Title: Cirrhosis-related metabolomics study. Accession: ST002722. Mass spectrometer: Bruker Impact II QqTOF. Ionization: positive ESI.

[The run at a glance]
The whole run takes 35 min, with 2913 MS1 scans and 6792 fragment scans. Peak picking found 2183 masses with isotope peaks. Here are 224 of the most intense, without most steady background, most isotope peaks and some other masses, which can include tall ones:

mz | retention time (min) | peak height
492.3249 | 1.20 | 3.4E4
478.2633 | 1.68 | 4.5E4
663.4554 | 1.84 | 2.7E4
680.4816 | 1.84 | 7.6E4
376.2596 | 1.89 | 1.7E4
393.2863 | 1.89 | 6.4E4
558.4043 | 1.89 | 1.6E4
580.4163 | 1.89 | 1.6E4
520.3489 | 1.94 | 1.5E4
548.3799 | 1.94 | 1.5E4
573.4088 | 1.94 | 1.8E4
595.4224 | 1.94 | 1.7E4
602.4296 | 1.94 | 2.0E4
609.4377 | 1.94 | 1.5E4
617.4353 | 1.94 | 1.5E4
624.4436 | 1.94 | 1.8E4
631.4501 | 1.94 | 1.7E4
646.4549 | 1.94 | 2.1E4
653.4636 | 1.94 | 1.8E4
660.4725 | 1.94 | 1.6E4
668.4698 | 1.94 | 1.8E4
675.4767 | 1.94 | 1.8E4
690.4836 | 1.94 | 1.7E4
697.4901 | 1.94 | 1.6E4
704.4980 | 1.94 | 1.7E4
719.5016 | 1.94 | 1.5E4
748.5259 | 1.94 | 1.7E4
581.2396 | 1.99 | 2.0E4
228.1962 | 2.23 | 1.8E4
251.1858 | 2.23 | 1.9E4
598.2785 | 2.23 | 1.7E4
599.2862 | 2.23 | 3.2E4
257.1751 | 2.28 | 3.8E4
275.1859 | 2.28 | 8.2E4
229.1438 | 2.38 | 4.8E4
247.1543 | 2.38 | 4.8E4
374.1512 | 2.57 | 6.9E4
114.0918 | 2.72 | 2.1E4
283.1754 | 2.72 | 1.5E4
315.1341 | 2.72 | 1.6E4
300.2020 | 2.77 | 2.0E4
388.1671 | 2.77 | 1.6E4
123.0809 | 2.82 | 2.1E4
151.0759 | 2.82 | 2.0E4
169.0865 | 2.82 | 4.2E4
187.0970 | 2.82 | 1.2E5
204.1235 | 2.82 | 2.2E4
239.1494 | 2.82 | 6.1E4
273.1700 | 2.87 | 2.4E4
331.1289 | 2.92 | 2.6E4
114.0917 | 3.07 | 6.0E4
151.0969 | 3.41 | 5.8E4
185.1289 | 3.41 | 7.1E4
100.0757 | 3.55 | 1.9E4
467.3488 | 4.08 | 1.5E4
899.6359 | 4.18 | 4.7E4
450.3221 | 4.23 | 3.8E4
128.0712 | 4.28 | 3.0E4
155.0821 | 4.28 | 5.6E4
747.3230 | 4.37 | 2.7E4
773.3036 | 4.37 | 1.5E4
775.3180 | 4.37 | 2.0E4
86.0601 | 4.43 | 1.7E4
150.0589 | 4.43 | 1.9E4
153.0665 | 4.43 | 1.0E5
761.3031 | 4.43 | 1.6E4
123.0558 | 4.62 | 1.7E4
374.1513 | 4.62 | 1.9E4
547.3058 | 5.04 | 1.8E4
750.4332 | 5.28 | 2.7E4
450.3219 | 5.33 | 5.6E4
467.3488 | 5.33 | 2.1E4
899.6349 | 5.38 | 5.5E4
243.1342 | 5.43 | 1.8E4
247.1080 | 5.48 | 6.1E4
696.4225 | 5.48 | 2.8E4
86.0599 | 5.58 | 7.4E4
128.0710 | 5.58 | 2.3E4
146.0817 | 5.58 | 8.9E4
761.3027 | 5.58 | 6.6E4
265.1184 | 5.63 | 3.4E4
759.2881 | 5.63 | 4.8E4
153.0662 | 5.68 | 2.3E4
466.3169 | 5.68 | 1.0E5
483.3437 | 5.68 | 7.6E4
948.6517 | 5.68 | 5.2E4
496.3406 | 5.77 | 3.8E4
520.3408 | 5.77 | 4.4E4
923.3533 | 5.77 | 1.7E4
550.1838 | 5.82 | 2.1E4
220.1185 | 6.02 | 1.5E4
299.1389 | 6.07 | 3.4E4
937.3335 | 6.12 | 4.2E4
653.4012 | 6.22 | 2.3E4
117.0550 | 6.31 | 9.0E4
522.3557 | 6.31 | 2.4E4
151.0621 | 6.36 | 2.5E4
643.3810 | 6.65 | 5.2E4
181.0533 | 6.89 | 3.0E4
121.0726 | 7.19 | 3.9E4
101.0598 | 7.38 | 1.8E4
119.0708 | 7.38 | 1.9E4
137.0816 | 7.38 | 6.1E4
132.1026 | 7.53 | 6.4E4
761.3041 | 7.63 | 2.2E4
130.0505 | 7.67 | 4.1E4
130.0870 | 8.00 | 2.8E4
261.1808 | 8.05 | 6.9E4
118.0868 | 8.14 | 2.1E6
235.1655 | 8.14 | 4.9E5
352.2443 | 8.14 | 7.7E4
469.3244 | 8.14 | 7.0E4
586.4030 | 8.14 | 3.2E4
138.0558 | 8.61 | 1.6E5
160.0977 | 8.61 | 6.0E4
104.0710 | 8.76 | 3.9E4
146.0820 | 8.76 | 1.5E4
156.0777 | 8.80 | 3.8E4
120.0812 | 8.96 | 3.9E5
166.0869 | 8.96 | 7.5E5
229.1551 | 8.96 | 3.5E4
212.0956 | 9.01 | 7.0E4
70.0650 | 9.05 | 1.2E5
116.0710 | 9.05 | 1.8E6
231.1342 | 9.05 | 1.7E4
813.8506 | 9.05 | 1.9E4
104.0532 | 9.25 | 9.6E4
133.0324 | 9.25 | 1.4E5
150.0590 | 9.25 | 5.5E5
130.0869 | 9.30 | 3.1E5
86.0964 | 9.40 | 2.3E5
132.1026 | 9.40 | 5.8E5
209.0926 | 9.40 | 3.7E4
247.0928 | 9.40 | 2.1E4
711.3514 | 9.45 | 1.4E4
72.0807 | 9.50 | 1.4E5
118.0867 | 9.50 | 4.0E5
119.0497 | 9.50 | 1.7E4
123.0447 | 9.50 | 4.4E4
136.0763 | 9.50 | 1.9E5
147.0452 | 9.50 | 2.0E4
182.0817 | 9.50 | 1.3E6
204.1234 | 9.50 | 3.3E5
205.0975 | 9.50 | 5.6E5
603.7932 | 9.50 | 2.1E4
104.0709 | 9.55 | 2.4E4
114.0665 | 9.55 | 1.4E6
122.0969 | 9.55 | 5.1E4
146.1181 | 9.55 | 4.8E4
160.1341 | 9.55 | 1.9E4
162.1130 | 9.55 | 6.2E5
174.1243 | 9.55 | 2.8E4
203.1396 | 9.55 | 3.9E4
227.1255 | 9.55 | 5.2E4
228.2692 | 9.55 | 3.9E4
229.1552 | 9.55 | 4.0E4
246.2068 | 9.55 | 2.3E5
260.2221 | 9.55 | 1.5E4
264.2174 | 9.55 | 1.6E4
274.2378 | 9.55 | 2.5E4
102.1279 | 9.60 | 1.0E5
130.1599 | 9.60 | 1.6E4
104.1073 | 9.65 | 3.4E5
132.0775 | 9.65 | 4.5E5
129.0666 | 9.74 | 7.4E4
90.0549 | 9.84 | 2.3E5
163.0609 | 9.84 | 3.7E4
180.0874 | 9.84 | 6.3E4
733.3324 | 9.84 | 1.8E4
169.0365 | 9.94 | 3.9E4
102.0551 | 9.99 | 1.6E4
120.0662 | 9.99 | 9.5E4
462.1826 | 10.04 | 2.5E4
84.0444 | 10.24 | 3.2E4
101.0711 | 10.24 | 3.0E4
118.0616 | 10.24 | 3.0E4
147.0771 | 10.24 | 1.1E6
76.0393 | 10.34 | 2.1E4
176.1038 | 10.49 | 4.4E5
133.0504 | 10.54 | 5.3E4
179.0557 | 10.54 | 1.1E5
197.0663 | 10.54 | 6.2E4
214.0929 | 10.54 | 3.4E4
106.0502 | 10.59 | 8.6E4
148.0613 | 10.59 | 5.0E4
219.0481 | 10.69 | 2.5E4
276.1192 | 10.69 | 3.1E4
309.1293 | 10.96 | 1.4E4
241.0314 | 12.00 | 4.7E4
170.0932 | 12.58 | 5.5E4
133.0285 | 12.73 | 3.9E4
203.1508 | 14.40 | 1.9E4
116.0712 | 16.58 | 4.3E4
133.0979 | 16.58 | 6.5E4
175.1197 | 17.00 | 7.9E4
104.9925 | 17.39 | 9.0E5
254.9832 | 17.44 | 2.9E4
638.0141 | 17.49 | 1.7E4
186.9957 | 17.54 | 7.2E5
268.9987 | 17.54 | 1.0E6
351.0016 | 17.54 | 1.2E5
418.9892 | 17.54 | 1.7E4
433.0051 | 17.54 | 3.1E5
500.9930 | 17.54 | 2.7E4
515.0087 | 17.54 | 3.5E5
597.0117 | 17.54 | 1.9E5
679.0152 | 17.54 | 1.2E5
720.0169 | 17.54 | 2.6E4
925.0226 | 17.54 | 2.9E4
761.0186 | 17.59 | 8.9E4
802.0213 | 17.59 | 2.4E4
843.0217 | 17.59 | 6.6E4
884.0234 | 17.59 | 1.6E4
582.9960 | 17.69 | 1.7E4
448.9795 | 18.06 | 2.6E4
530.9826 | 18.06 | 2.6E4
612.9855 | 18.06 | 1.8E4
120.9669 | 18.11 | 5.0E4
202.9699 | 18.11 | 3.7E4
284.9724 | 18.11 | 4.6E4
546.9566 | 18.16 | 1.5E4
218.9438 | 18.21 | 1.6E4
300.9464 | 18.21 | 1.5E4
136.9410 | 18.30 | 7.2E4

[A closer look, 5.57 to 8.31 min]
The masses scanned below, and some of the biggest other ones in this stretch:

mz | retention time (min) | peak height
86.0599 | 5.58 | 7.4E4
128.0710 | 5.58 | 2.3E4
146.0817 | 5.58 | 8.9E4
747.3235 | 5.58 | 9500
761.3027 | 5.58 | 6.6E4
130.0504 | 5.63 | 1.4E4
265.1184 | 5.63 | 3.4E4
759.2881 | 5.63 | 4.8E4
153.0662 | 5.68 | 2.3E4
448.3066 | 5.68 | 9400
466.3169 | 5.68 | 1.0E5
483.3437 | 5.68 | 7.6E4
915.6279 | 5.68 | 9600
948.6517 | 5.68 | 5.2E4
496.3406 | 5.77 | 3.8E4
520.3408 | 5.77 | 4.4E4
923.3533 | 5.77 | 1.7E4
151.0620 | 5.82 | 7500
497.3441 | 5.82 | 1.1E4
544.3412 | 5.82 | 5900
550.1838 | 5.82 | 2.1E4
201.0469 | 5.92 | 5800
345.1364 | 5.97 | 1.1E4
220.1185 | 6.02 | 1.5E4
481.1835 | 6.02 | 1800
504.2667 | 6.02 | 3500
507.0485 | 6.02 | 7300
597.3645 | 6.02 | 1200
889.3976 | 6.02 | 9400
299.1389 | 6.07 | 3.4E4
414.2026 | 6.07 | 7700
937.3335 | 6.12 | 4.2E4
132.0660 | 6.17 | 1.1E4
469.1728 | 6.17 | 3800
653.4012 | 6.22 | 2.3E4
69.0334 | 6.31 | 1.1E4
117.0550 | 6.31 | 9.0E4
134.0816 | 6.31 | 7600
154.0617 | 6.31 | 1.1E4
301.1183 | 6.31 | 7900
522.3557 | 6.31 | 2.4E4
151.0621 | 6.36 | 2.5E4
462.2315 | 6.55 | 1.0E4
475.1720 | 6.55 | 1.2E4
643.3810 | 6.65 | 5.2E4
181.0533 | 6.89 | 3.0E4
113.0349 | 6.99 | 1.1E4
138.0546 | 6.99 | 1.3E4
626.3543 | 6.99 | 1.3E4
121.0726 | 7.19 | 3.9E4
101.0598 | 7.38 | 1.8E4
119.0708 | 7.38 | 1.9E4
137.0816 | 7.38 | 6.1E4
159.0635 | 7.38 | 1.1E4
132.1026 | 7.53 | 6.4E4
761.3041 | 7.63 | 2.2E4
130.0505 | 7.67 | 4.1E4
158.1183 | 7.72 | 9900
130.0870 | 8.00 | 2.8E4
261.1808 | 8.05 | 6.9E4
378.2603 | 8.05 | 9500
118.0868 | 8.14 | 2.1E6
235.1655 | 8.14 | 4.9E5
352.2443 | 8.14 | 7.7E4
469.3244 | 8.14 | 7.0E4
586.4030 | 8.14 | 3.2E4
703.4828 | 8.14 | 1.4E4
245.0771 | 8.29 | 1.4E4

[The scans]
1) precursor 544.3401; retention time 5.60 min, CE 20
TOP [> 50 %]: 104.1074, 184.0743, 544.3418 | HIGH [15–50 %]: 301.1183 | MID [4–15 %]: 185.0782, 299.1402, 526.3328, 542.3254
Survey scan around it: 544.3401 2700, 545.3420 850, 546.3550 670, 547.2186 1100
Likely the lipid LPC 20:4 (C28H50NO7P, [M+H]+).
Assigned peaks:
  104.1074: C5H14NO+
  184.0743: C5H15NO4P+
  299.1402: C15H24O4P+
  301.1183: C14H22O5P+
  526.3328: C28H49NO6P+ (H2O lost)
  544.3418: C28H51NO7P+ (precursor)

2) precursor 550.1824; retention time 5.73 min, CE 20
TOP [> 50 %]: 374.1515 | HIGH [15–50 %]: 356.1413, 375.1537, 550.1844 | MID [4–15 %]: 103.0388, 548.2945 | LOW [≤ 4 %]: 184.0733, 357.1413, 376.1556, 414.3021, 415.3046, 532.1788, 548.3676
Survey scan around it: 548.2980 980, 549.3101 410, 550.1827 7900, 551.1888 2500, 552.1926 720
Losses from the precursor: C6H8O6 to 374.1515. By mass alone: 103.0388 C4H7O3+. Candidate ion formulas, none certain: C26H33NO10P+ 0.09. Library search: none.

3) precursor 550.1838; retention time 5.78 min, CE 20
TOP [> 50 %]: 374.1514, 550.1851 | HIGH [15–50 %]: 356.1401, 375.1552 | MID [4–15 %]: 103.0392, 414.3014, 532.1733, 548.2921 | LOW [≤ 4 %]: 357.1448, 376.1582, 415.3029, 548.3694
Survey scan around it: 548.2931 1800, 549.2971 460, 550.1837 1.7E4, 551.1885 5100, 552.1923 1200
Losses from the precursor: C6H8O6 to 374.1514. By mass alone: 103.0392 C4H7O3+. Candidate ion formulas, none certain: C28H28N3O9+ 0.21. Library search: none.

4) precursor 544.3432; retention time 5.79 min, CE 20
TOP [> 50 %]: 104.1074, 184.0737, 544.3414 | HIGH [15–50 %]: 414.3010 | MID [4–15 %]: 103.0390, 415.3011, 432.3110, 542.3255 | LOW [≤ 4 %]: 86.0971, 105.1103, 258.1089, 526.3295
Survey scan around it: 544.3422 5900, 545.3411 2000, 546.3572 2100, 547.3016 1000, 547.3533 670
Lipid: LPC 20:4 (C28H50NO7P, [M+H]+).
Assigned peaks:
  86.0971: C5H12N+
  103.0390: C4H7O3+
  104.1074: C5H14NO+
  184.0737: C5H15NO4P+
  258.1089: C8H21NO6P+
  432.3110: C26H42NO4+
  526.3295: C28H49NO6P+ (H2O lost)
  544.3414: C28H51NO7P+ (precursor)

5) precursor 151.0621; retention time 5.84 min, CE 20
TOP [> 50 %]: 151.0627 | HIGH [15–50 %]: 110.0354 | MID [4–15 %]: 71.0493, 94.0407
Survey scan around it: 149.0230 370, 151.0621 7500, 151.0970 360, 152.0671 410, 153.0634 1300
Composition C6H7N4O+; not identified further.
Assigned peaks:
  94.0407: C4H4N3+ (C2H3NO lost)
  110.0354: C4H4N3O+ (C2H3N lost)
  151.0627: C6H7N4O+ (precursor)

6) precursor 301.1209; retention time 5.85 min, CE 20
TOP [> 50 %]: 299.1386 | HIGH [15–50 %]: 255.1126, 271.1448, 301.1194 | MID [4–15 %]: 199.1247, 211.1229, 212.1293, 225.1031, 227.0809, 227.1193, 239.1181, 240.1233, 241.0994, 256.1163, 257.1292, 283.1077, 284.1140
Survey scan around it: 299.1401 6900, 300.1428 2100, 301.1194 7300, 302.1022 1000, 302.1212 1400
Reads as metal adduct ion.

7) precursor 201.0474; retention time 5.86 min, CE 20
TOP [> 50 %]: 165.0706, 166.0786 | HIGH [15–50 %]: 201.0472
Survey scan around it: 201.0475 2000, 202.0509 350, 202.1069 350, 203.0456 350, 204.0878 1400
Ion formula probably C13H10Cl+.
Chance of each structure for C13H11ClO [M+H-H2O]+:
  4-Chlorobenzhydrol, OC(c1ccccc1)c1ccc(Cl)cc1, p=25%
  (2-chlorophenyl)(phenyl)methanol, OC(c1ccccc1)c1ccccc1Cl, p=5%
  other, p=70%
Assigned peaks:
  165.0706: C13H9+ (HCl lost)
  201.0472: C13H10Cl+ (precursor)

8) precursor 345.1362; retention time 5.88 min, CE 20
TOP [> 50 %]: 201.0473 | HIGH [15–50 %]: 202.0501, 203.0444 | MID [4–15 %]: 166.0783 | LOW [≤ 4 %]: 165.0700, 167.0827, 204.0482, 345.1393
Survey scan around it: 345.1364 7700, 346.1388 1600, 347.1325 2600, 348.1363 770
[M+H]+ of C19H21ClN2O2, probably De(carboxymethoxy) cetirizine acetic acid, O=C(O)CN1CCN(C(c2ccccc2)c2ccc(Cl)cc2)CC1.
Chance of each structure for C19H21ClN2O2 [M+H]+:
  De(carboxymethoxy) cetirizine acetic acid, O=C(O)CN1CCN(C(c2ccccc2)c2ccc(Cl)cc2)CC1, p=77%
  other, p=23%
Assigned peaks:
  201.0473: C13H10Cl+ (*C(c1ccccc1)c1ccc(Cl)cc1)
  345.1393: C19H22ClN2O2+ (precursor)

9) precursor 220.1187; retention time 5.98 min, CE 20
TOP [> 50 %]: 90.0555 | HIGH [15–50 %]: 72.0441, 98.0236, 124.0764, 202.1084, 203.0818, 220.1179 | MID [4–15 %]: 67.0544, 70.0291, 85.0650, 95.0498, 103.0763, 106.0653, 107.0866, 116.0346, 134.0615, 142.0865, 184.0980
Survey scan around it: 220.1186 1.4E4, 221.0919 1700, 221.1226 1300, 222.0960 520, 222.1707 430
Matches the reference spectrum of pantothenic acid. Formula C9H17NO5, ion [M+H]+, structure O=C(O)CCNC(=O)C(O)C(C)(C)CO.
Assigned peaks:
  72.0441: C3H6NO+
  85.0650: C5H9O+
  90.0555: C3H8NO2+
  95.0498: C6H7O+
  98.0236: C4H4NO2+
  116.0346: C4H6NO3+ (*C(=O)NCCC(=O)O)
  124.0764: C7H10NO+
  142.0865: C7H12NO2+ (C2H6O3 lost)
  184.0980: C9H14NO3+ (2 H2O lost)
  202.1084: C9H16NO4+ (H2O lost)
  220.1179: C9H18NO5+ (precursor)

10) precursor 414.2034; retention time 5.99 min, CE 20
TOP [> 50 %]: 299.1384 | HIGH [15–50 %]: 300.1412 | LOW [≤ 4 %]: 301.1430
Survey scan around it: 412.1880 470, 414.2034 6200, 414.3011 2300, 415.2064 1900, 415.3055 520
Ion formula probably C22H28N3O5+.
Assigned peaks:
  299.1384: C17H19N2O3+

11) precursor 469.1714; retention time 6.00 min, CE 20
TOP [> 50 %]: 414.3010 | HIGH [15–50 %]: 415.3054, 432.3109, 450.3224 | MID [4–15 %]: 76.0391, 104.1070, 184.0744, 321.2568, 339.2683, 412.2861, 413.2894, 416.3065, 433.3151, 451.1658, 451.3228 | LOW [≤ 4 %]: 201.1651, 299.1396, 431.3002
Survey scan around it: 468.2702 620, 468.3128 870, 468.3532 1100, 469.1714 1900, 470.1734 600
Reads as multiply charged ion. Another ion of the same compound would help confirm this.

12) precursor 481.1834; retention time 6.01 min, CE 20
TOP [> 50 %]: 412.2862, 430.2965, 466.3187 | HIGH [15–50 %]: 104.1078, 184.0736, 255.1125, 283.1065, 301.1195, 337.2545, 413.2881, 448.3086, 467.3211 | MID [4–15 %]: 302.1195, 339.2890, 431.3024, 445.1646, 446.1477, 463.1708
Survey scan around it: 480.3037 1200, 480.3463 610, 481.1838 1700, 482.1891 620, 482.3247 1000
Losses from the precursor: H2O to 463.1708, H2O + NH3 to 446.1477, 2 H2O to 445.1646, C6H12O6 to 301.1195. By mass alone: 104.1078 C5H14NO+. Formula: undetermined. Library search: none.

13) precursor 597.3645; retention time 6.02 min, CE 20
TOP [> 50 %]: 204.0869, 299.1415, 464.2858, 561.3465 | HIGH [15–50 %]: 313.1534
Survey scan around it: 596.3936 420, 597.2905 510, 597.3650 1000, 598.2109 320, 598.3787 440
Composition C32H53O10+; not identified further. Another ion of the same compound would help confirm this. Some main peaks are unassigned, so the spectrum may be mixed.

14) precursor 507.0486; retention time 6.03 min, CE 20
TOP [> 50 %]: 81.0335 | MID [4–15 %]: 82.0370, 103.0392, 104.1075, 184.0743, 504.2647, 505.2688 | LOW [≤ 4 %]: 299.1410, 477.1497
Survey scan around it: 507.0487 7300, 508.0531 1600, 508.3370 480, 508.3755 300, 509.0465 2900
By mass alone: 103.0392 C4H7O3+. Candidate ion formulas, none certain: C18H20ClN2O11S+ 0.26. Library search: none.

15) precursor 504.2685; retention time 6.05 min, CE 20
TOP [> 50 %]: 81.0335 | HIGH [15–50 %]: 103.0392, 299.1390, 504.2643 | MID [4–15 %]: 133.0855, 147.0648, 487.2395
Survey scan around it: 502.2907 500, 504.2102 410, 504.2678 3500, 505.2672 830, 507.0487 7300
By mass alone: 103.0392 C4H7O3+. Formula: undetermined. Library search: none.

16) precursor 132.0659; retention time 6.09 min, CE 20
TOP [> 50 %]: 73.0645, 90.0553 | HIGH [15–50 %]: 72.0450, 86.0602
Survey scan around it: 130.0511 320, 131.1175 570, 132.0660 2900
Ion C5H10NO3+, likely [M+H]+ of C5H9NO3; structure open.
Chance of each structure for C5H9NO3 [M+H]+:
  N-Acetyl-beta-alanine, CC(=O)NCCC(=O)O, p=8%
  N-acetylalanine, CC(=O)NC(C)C(=O)O, p=4%
  other, p=88%
Assigned peaks:
  72.0450: C3H6NO+ (C2H4O2 lost)
  73.0645: C4H9O+ (CHNO2 lost)
  86.0602: C4H8NO+ (CH2O2 lost)
  90.0553: C3H8NO2+ (C2H2O lost)

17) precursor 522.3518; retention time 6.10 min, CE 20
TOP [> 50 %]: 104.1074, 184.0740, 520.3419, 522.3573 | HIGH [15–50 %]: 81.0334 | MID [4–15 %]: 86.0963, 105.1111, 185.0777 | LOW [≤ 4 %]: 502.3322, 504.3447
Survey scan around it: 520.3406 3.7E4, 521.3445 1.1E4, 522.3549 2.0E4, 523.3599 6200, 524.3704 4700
[M+H]+ of C26H52NO7P. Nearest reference: LPC 18:1; the fit is partial.
Assigned peaks:
  86.0963: C5H12N+
  104.1074: C5H14NO+
  184.0740: C5H15NO4P+
  504.3447: C26H51NO6P+ (H2O lost)
  522.3573: C26H53NO7P+ (precursor)

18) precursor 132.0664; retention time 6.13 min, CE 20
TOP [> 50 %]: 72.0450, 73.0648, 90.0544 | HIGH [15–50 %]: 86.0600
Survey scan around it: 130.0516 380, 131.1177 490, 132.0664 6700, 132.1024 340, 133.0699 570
Ion C5H10NO3+, likely [M+H]+ of C5H9NO3; structure open.
Chance of each structure for C5H9NO3 [M+H]+:
  N-Acetyl-beta-alanine, CC(=O)NCCC(=O)O, p=8%
  N-acetylalanine, CC(=O)NC(C)C(=O)O, p=4%
  other, p=88%
Assigned peaks:
  72.0450: C3H6NO+ (C2H4O2 lost)
  73.0648: C4H9O+ (CHNO2 lost)
  86.0600: C4H8NO+ (CH2O2 lost)
  90.0544: C3H8NO2+ (C2H2O lost)

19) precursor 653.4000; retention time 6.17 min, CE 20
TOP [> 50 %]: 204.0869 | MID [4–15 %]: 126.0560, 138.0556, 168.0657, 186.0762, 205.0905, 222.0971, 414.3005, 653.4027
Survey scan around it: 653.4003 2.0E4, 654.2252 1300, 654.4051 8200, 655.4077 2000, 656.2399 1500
[M+H]+ of C34H56N2O10; a weak lead is CC(=O)NC1C(OC2CCC3(C)C(C2)CC(O)C2C3CCC3(C)C(C(C)CCC(=O)NCC(=O)O)CCC23)OC(CO)C(O)C1O or something close to it. Class: Steroids and steroid derivatives.
Assigned peaks:
  126.0560: C6H8NO2+
  138.0556: C7H8NO2+
  168.0657: C8H10NO3+
  186.0762: C8H12NO4+
  204.0869: C8H14NO5+
  222.0971: C8H16NO6+
  414.3005: C26H40NO3+
  653.4027: C34H57N2O10+ (precursor)

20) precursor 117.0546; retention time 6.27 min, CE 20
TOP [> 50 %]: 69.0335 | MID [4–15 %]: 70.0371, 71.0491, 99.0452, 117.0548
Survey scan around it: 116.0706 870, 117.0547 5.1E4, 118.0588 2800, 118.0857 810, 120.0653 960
Ion C5H9O3+, likely [M+H]+ of C5H8O3; structure open.
Assigned peaks:
  69.0335: C4H5O+ (CH4O2 lost)
  71.0491: C4H7O+ (CH2O2 lost)
  99.0452: C5H7O2+ (H2O lost)
  117.0548: C5H9O3+ (precursor)

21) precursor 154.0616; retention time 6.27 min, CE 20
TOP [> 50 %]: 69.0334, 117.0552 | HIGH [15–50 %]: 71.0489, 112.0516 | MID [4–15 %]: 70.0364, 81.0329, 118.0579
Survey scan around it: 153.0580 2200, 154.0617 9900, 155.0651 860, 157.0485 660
Ion formula probably C6H8N3O2+.
Assigned peaks:
  69.0334: C4H5O+ (C2H3N3O lost)
  71.0489: C4H7O+ (C2HN3O lost)
  81.0329: C5H5O+ (CH3N3O lost)
  112.0516: C4H6N3O+ (C2H2O lost)

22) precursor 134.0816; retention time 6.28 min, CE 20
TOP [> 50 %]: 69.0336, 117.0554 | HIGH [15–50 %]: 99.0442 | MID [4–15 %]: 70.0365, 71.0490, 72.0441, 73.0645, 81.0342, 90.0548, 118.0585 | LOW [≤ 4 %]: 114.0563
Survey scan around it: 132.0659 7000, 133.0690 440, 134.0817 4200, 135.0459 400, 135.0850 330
Comes out with scan 20, and together they fit one molecule, C5H8O3, as [M+H]+ there and [M+NH4]+ here. The ion is then C5H12NO3+.
Assigned peaks:
  69.0336: C4H5O+
  71.0490: C4H7O+ (CH5NO2 lost)
  72.0441: C3H6NO+ (C2H6O2 lost)
  73.0645: C4H9O+ (CH3NO2 lost)
  81.0342: C5H5O+ (2 H2O + NH3 lost)
  90.0548: C3H8NO2+ (C2H4O lost)
  99.0442: C5H7O2+ (H2O + NH3 lost)
  117.0554: C5H9O3+ (NH3 lost)

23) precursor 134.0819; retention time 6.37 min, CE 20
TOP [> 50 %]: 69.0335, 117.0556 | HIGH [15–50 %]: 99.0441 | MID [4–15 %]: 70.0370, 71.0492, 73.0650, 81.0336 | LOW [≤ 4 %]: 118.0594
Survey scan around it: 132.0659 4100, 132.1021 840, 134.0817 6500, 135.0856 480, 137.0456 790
Comes out with scan 20, and together they fit one molecule, C5H8O3, as [M+H]+ there and [M+NH4]+ here. The ion is then C5H12NO3+.
Assigned peaks:
  69.0335: C4H5O+
  71.0492: C4H7O+ (CH5NO2 lost)
  73.0650: C4H9O+ (CH3NO2 lost)
  81.0336: C5H5O+ (2 H2O + NH3 lost)
  99.0441: C5H7O2+ (H2O + NH3 lost)
  117.0556: C5H9O3+ (NH3 lost)

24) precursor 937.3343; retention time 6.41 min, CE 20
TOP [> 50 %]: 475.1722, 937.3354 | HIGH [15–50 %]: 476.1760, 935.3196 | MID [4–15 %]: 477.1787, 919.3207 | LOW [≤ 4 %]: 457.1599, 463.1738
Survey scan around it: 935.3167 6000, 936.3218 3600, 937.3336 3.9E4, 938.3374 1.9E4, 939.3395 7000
[M+H]+ of C45H52N4O18; a weak lead is Bilirubin diglucuronide, C=CC1=C(C)C(=Cc2[nH]c(Cc3[nH]c(C=C4NC(=O)C(C)=C4C=C)c(C)c3CCC(=O)OC3OC(C(=O)O)C(O)C(O)C3O)c(CCC(=O)OC3OC(C(=O)O)C(O)C(O)C3O)c2C)NC1=O or something close to it.
Chance of each structure for C45H52N4O18 [M+H]+:
  Bilirubin diglucuronide, C=CC1=C(C)C(=Cc2[nH]c(Cc3[nH]c(C=C4NC(=O)C(C)=C4C=C)c(C)c3CCC(=O)OC3OC(C(=O)O)C(O)C(O)C3O)c(CCC(=O)OC3OC(C(=O)O)C(O)C(O)C3O)c2C)NC1=O, p=29%
  C=CC1=C(C)C(OC(=O)C2OC(O)C(O)C(O)C2O)=NC1=Cc1[nH]c(Cc2[nH]c(C=C3N=C(OC(=O)C4OC(O)C(O)C(O)C4O)C(C=C)=C3C)c(C)c2CCC(=O)O)c(CCC(=O)O)c1C, p=4%
  other, p=67%
Assigned peaks:
  919.3207: C45H51N4O17+ (H2O lost)
  937.3354: C45H53N4O18+ (precursor)

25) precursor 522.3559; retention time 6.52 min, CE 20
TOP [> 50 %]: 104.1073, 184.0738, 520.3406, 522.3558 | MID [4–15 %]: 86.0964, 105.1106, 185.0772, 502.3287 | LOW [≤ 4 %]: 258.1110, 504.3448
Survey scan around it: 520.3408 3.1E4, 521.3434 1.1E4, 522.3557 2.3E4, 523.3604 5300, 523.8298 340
LPC 18:1, C26H52NO7P, [M+H]+; lysophosphatidylcholine by its class-specific fragments.
Assigned peaks:
  86.0964: C5H12N+
  104.1073: C5H14NO+
  184.0738: C5H15NO4P+
  522.3558: C26H53NO7P+ (precursor)

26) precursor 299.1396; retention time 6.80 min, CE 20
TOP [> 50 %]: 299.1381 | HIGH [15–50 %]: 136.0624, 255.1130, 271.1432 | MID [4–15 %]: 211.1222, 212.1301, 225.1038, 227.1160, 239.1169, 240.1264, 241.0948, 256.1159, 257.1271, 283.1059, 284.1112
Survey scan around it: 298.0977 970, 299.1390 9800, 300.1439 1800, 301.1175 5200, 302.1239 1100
Ion C17H19N2O3+, likely [M+H]+ of C17H18N2O3; structure open.
Chance of each structure for C17H18N2O3 [M+H]+:
  COc1c2c(cc3c(C)cc(=O)n(C)c13)c(C)cc(=O)n2C, p=12%
  CCc1cc(=O)n(C)c2c3c4c(cc12)C(C)=CC(O)N4CO3, p=4%
  other, p=84%
Assigned peaks:
  211.1222: C14H15N2+ (C3H4O3 lost)
  225.1038: C14H13N2O+ (C3H6O2 lost)
  239.1169: C15H15N2O+ (C2H4O2 lost)
  255.1130: C15H15N2O2+ (C2H4O lost)
  257.1271: C15H17N2O2+ (C2H2O lost)
  271.1432: C16H19N2O2+ (CO lost)
  299.1381: C17H19N2O3+ (precursor)

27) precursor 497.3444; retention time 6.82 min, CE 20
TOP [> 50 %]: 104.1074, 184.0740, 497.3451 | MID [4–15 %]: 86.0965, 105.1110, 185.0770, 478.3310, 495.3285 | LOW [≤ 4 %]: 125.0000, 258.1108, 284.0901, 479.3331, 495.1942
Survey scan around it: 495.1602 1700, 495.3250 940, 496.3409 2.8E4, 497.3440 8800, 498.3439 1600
Composition C24H51NO7P+; not identified further. The selected precursor is its M+1 isotope peak.

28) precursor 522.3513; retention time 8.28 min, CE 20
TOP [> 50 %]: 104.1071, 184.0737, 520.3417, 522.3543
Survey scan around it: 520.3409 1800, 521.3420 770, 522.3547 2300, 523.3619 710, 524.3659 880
Composition C26H53NO7P+; not identified further. Class: Glycerophospholipids. A better scan would help confirm this.
Assigned peaks:
  104.1071: C5H14NO+
  184.0737: C5H15NO4P+
  522.3543: C26H53NO7P+ (precursor)

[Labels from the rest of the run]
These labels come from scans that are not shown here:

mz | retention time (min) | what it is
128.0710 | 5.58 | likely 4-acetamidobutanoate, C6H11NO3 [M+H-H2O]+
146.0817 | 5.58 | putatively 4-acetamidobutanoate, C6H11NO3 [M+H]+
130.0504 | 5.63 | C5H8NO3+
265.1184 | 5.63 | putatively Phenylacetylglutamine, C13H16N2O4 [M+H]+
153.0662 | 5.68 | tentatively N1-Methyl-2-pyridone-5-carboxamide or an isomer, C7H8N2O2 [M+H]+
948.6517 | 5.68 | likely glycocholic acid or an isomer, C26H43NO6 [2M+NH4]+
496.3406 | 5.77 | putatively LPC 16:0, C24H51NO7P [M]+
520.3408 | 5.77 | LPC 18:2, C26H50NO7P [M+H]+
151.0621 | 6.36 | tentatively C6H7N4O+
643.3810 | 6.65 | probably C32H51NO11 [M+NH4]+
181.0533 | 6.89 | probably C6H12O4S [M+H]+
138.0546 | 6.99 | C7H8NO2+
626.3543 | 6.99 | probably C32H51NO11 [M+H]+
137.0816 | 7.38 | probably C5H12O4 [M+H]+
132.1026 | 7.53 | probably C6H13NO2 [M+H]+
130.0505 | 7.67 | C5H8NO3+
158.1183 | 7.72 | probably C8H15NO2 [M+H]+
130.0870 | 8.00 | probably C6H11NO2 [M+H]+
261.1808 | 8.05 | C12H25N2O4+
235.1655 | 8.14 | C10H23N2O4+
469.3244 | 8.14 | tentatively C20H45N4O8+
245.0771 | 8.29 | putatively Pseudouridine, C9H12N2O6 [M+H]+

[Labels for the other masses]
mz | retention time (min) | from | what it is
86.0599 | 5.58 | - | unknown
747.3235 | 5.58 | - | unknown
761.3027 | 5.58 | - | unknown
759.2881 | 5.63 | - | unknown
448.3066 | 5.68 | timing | probably [M+H-H2O]+ of the molecule that gives 948.6517 (likely glycocholic acid or an isomer)
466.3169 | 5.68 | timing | probably [M+H]+ of the molecule that gives 948.6517 (likely glycocholic acid or an isomer)
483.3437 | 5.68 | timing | probably [M+NH4]+ of the molecule that gives 948.6517 (likely glycocholic acid or an isomer)
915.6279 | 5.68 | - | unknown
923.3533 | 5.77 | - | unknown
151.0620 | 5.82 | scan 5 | C6H7N4O+
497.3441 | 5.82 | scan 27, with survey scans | probably an isotope peak of 496.3406
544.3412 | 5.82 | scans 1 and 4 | likely LPC 20:4, C28H50NO7P [M+H]+
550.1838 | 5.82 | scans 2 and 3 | unknown
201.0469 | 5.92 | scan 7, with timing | C13H10Cl+, probably an in-source fragment of the molecule that gives 345.1364 (likely De(carboxymethoxy) cetirizine acetic acid)
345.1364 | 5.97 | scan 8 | likely De(carboxymethoxy) cetirizine acetic acid, C19H21ClN2O2 [M+H]+
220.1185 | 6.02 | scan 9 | putatively pantothenic acid, C9H17NO5 [M+H]+
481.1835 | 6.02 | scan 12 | unknown
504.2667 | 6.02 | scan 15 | unknown
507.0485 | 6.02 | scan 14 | unknown
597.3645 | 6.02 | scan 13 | probably C32H53O10+ (the spectrum may be mixed)
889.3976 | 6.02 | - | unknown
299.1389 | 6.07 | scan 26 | probably C17H18N2O3 [M+H]+
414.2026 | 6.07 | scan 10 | tentatively C22H28N3O5+
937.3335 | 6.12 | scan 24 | tentatively Bilirubin diglucuronide or an isomer, C45H52N4O18 [M+H]+
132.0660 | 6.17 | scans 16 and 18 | probably C5H9NO3 [M+H]+
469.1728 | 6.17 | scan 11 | probably a multiply charged ion
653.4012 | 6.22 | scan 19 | tentatively CC(=O)NC1C(OC2CCC3(C)C(C2)CC(O)C2C3CCC3(C)C(C(C)CCC(=O)NCC(=O)O)CCC23)OC(CO)C(O)C1O or an isomer, C34H56N2O10 [M+H]+
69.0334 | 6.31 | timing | probably an in-source fragment of the molecule that gives 117.0550 (C5H8O3)
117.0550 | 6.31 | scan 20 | probably C5H8O3 [M+H]+
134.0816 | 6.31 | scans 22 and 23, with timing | probably [M+NH4]+ of the molecule that gives 117.0550 (C5H8O3)
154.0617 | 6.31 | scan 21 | tentatively C6H8N3O2+
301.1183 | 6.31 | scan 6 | probably a metal adduct ion
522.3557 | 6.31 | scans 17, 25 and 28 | LPC 18:1, C26H52NO7P [M+H]+
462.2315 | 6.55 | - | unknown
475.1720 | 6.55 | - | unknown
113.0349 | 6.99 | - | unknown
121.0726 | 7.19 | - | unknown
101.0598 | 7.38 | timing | probably [M+H-2H2O]+ of the molecule that gives 137.0816 (C5H12O4)
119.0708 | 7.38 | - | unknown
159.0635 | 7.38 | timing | probably [M+Na]+ of the molecule that gives 137.0816 (C5H12O4)
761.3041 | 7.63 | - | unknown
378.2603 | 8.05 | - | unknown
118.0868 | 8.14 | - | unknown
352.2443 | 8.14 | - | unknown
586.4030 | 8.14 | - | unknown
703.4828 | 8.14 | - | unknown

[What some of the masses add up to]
- At 5.68 min, 4 masses probably come from one molecule, likely glycocholic acid or an isomer (C26H43NO6): 948.6517 [2M+NH4]+, 466.3169 [M+H]+, 483.3437 [M+NH4]+ and 448.3066 [M+H-H2O]+.
- At 5.97 min, 2 masses probably come from one molecule, likely De(carboxymethoxy) cetirizine acetic acid (C19H21ClN2O2): 345.1364 [M+H]+ and 201.0469 fragment.
- At 6.31 min, 3 masses probably come from one molecule, C5H8O3: 117.0550 [M+H]+, 134.0816 [M+NH4]+ and 69.0334 fragment.
- At 7.38 min, 3 masses probably come from one molecule, C5H12O4: 137.0816 [M+H]+, 159.0635 [M+Na]+ and 101.0598 [M+H-2H2O]+.